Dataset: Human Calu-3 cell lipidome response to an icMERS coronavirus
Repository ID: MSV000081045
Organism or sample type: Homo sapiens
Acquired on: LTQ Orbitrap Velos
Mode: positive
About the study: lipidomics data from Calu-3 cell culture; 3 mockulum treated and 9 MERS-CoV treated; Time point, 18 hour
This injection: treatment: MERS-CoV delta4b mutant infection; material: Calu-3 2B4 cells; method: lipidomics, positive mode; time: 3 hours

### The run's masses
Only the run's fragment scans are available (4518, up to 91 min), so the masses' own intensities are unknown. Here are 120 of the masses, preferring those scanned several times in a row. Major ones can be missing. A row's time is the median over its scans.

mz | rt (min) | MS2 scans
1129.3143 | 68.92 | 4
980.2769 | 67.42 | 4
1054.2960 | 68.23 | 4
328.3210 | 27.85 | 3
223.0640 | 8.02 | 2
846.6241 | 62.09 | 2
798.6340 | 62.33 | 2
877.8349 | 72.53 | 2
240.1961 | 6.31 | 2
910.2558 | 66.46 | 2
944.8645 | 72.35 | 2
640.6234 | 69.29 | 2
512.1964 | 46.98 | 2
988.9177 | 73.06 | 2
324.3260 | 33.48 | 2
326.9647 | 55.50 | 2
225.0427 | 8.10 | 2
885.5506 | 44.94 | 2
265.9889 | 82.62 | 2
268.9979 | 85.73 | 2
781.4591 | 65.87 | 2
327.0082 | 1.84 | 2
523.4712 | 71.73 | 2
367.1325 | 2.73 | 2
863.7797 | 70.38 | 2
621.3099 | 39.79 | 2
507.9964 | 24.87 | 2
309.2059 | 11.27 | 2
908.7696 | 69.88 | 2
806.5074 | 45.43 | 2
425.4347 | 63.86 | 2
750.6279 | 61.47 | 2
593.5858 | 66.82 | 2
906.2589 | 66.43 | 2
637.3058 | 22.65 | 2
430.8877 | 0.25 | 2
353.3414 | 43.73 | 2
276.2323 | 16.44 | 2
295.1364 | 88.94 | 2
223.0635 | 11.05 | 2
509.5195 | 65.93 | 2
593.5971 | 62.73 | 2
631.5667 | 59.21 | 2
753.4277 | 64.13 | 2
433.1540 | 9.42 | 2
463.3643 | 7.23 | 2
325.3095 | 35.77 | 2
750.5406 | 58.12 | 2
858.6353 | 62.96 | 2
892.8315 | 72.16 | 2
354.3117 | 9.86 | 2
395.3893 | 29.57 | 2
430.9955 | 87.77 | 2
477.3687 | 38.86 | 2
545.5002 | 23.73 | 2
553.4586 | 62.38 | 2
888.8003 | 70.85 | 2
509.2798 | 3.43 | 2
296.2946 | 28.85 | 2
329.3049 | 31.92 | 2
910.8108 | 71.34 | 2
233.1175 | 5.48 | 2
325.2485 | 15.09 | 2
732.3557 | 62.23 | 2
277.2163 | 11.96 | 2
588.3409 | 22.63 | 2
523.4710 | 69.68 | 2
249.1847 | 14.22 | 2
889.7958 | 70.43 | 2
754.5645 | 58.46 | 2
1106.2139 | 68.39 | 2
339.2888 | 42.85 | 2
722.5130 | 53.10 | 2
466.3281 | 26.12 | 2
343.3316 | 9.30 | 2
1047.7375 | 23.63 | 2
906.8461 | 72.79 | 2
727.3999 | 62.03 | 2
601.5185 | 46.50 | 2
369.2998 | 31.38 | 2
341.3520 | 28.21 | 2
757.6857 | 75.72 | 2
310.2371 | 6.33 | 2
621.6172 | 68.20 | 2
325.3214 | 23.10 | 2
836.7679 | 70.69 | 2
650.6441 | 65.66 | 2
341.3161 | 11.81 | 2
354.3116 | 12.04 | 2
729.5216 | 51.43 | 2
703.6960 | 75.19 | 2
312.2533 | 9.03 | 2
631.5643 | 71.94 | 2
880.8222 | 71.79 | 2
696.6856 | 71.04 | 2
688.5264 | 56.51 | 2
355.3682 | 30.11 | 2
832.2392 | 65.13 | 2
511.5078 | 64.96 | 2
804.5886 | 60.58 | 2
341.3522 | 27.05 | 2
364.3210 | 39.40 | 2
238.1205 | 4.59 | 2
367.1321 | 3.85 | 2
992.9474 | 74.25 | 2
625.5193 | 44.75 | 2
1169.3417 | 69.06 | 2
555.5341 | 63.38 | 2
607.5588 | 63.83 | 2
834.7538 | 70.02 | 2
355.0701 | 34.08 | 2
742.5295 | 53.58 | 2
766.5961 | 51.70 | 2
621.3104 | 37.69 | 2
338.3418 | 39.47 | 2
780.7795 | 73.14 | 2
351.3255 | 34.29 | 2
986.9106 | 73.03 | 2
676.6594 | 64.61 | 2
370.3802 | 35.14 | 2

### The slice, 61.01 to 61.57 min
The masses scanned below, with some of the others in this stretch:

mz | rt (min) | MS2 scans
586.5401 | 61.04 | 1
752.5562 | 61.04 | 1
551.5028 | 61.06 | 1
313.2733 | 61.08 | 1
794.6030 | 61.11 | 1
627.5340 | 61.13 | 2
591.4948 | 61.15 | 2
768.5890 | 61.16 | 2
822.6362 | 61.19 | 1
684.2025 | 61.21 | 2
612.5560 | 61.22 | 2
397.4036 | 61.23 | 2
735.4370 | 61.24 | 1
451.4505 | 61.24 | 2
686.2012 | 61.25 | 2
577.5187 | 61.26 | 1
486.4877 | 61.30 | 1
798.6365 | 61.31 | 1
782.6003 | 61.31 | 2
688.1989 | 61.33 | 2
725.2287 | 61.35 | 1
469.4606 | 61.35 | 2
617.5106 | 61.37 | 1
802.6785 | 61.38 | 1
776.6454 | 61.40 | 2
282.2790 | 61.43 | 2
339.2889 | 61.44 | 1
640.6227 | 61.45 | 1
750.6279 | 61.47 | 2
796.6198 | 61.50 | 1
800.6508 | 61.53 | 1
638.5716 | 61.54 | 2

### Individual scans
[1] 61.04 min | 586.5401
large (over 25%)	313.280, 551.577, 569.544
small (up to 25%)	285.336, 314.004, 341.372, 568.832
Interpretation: The ion is C35H72NO5+. Much of the strong signal is not assigned to this ion.

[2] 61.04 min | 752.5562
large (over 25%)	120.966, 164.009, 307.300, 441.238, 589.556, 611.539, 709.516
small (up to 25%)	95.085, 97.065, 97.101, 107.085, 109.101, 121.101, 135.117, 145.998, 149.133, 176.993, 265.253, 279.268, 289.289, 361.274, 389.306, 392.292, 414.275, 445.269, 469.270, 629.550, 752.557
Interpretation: Losses from the precursor: C2H8NO4P to 611.539. Low-mass fragments fit 149.133 C11H17+, 135.117 C10H15+, 121.101 C9H13+, 109.101 C8H13+, 97.101 C7H13+, 97.065 C6H9O+, 95.085 C7H11+. No confident formula. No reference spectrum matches.

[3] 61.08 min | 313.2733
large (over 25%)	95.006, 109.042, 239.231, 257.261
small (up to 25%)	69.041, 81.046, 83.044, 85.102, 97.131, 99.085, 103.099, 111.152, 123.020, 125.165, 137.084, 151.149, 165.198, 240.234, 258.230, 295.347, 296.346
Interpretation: Best ion formula, uncertain: C19H37O3+. This scan alone may not settle the call.

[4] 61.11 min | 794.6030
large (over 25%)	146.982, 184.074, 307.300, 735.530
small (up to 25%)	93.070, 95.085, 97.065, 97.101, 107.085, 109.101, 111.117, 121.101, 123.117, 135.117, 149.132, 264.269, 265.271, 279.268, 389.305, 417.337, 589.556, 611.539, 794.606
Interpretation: A weak lead: PC O-36:2, C44H86NO7P, [M+Na]+.
Annotated peaks: 794.606 precursor | 735.530 C41H77NaO7P+ (C3H9N lost) | 589.556 C39H73O3+ | 389.305 C25H41O3+ | 307.300 C21H39O+ | 279.268 C19H35O+ | 264.269 C18H34N+ | 146.982 C2H5NaO4P+ | 135.117 C10H15+ | 121.101 C9H13+ | 109.101 C8H13+ | 95.085 C7H11+

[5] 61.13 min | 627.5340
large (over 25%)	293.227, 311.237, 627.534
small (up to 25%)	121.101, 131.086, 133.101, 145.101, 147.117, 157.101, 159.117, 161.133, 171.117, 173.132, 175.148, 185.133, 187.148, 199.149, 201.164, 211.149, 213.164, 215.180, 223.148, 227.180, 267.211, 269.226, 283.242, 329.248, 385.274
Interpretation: The ion is C41H71O4+. Likely class: Glycerolipids.
Annotated peaks: 627.534 precursor | 385.274 C25H37O3+ | 329.248 C22H33O2+ | 311.237 C22H31O+ | 293.227 C22H29+ | 283.242 C21H31+ | 269.226 C20H29+ | 267.211 C20H27+ | 227.180 C17H23+ | 223.148 C17H19+ | 215.180 C16H23+ | 213.164 C16H21+ | 211.149 C16H19+ | 201.164 C15H21+ | 199.149 C15H19+ | 187.148 C14H19+ | 185.133 C14H17+ | 175.148 C13H19+ | 173.132 C13H17+ | 171.117 C13H15+ | 161.133 C12H17+ | 159.117 C12H15+ | 157.101 C12H13+ | 147.117 C11H15+ | 145.101 C11H13+ | 133.101 C10H13+ | 131.086 C10H11+ | 121.101 C9H13+

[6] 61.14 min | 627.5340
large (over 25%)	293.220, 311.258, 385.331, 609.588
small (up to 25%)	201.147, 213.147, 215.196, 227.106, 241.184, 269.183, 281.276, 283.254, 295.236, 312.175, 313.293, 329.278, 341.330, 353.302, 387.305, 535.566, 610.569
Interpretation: Best ion formula, uncertain: C41H71O4+.

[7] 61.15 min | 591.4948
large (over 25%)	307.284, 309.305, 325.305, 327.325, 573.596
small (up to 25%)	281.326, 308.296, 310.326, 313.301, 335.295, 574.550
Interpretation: The ion is C35H68NaO5+. This scan alone may not settle the call.

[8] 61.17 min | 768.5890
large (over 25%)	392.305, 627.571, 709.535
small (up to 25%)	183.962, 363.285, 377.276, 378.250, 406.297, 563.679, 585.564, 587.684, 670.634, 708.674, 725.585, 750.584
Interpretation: Best ion formula, uncertain: C44H83NO7P+.

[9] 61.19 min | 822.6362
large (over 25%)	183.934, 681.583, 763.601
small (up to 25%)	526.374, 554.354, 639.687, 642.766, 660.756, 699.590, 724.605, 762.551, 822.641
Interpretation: Best ion formula, uncertain: C48H89NO7P+. This scan alone may not settle the call. Much of the strong signal is not assigned to this ion.

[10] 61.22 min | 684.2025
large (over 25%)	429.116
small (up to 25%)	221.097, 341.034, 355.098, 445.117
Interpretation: Likely siloxane background ion. This scan alone may not settle the call.

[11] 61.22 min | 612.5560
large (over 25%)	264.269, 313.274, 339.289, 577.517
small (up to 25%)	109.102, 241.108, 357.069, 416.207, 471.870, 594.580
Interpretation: The ion is C37H74NO5+.
Annotated peaks: 339.289 C21H39O3+ | 313.274 C19H37O3+ | 264.269 C18H34N+ | 109.102 C8H13+

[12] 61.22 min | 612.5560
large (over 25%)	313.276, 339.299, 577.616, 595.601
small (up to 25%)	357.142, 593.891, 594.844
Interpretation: The ion is C37H74NO5+. Much of the strong signal is not assigned to this ion.

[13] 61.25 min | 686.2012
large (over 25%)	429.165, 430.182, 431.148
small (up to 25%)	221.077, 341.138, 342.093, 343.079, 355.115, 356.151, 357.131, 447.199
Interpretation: Likely siloxane background ion. This scan alone may not settle the call.

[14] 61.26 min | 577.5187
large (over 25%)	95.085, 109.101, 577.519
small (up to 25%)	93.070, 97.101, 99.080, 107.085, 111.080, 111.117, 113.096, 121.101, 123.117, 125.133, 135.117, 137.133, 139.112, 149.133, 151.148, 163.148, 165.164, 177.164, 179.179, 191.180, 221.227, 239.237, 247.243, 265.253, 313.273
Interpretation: The ion is C37H69O4+.
Annotated peaks: 577.519 precursor | 313.273 C19H37O3+ | 265.253 C18H33O+ | 247.243 C18H31+ | 239.237 C16H31O+ | 221.227 C16H29+ | 165.164 C12H21+ | 163.148 C12H19+ | 151.148 C11H19+ | 149.133 C11H17+ | 139.112 C9H15O+ | 137.133 C10H17+ | 135.117 C10H15+ | 125.133 C9H17+ | 123.117 C9H15+ | 121.101 C9H13+ | 111.117 C8H15+ | 109.101 C8H13+ | 107.085 C8H11+ | 97.101 C7H13+ | 95.085 C7H11+ | 93.070 C7H9+

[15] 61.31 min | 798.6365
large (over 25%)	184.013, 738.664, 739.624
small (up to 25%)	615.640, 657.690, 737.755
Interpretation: A weak lead: PC O-38:3, C46H88NO7P, [M+H]+. This scan alone may not settle the call.

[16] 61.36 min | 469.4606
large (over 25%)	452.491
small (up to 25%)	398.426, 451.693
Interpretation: Best ion formula, uncertain: C30H61O3+. This scan alone may not settle the call. Much of the strong signal is not assigned to this ion.

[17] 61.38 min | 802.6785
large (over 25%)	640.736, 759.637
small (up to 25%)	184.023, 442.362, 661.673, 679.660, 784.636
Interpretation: Best ion formula, uncertain: C46H92NO9+. This scan alone may not settle the call. Much of the strong signal is not assigned to this ion.

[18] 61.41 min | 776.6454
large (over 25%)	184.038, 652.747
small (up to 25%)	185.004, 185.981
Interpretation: Best ion formula, uncertain: C44H89NO7P+. What was isolated is the M+2 isotope of that ion.

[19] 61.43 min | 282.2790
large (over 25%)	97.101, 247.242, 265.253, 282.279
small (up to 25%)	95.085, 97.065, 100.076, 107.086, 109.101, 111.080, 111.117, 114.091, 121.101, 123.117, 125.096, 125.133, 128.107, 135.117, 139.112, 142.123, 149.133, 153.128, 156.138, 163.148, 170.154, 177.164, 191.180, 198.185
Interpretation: C18H35NO, seen as [M+H]+: FA 18:1 amide.
Annotated peaks: 282.279 precursor | 265.253 C18H33O+ (NH3 lost) | 247.242 C18H31+ (H2O + NH3 lost) | 198.185 C12H24NO+ (C6H12 lost) | 170.154 C10H20NO+ | 156.138 C9H18NO+ | 153.128 C10H17O+ | 149.133 C11H17+ | 142.123 C8H16NO+ | 139.112 C9H15O+ | 135.117 C10H15+ | 128.107 C7H14NO+ | 125.133 C9H17+ | 125.096 C8H13O+ | 123.117 C9H15+ | 121.101 C9H13+ | 114.091 C6H12NO+ | 111.117 C8H15+ | 111.080 C7H11O+ | 109.101 C8H13+ | 107.086 C8H11+ | 100.076 C5H10NO+ | 97.101 C7H13+ | 97.065 C6H9O+ | 95.085 C7H11+

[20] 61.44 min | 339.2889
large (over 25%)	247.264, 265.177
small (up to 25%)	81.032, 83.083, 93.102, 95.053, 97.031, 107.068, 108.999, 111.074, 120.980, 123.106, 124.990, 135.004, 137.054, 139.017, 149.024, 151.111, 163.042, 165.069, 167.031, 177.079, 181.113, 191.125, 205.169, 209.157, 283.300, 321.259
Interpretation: Best ion formula, uncertain: C21H39O3+. This scan alone may not settle the call.

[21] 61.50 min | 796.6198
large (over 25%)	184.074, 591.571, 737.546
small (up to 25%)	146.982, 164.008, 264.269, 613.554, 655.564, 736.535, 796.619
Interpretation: Best ion formula, uncertain: C44H88NNaO7P+.
Annotated peaks: 796.619 precursor | 737.546 C41H79NaO7P+ (C3H9N lost) | 146.982 C2H5NaO4P+

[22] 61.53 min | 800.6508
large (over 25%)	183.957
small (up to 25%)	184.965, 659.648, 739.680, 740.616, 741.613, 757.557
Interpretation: Best ion formula, uncertain: C46H91NO7P+. This scan alone may not settle the call.

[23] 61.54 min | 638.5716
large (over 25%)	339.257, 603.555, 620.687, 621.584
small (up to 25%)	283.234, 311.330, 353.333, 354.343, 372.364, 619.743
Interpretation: The ion is C39H76NO5+. This scan alone may not settle the call.

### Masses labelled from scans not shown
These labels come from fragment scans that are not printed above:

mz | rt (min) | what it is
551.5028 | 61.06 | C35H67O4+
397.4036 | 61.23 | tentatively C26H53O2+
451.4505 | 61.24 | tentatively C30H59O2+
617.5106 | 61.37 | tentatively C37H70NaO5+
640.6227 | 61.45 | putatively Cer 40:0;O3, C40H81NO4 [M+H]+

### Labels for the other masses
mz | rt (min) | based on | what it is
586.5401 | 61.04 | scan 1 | probably C35H72NO5+ (the spectrum may be mixed)
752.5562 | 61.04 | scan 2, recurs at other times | unknown (perhaps background, or a peak's tail)
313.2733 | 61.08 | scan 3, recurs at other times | tentatively C19H37O3+ (perhaps background, or a peak's tail)
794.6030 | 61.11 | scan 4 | tentatively PC O-36:2, C44H86NO7P [M+Na]+
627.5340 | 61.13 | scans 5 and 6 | C41H71O4+
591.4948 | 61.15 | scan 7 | probably C35H68NaO5+
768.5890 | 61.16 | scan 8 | tentatively C44H83NO7P+
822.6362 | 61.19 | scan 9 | tentatively C48H89NO7P+ (the spectrum may be mixed)
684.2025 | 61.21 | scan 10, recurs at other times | probably a siloxane background ion (perhaps background, or a peak's tail)
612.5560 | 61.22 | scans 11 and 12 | C37H74NO5+
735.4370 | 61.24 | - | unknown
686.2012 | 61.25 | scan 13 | probably a siloxane background ion
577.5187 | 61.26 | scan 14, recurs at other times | C37H69O4+ (perhaps background, or a peak's tail)
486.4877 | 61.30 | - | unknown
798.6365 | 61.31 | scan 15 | tentatively PC O-38:3, C46H88NO7P [M+H]+
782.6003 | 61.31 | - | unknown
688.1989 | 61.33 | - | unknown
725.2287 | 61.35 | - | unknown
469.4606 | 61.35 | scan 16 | tentatively C30H61O3+ (the spectrum may be mixed)
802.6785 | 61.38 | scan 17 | tentatively C46H92NO9+ (the spectrum may be mixed)
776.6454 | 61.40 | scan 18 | perhaps an isotope peak of C44H89NO7P+
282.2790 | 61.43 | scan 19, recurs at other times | putatively FA 18:1 amide, C18H35NO [M+H]+, usually a lab contaminant (perhaps background, or a peak's tail)
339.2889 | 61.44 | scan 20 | tentatively C21H39O3+
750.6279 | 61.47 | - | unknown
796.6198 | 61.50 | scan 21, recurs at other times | tentatively C44H88NNaO7P+ (perhaps background, or a peak's tail)
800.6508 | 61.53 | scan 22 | tentatively C46H91NO7P+
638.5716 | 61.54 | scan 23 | probably C39H76NO5+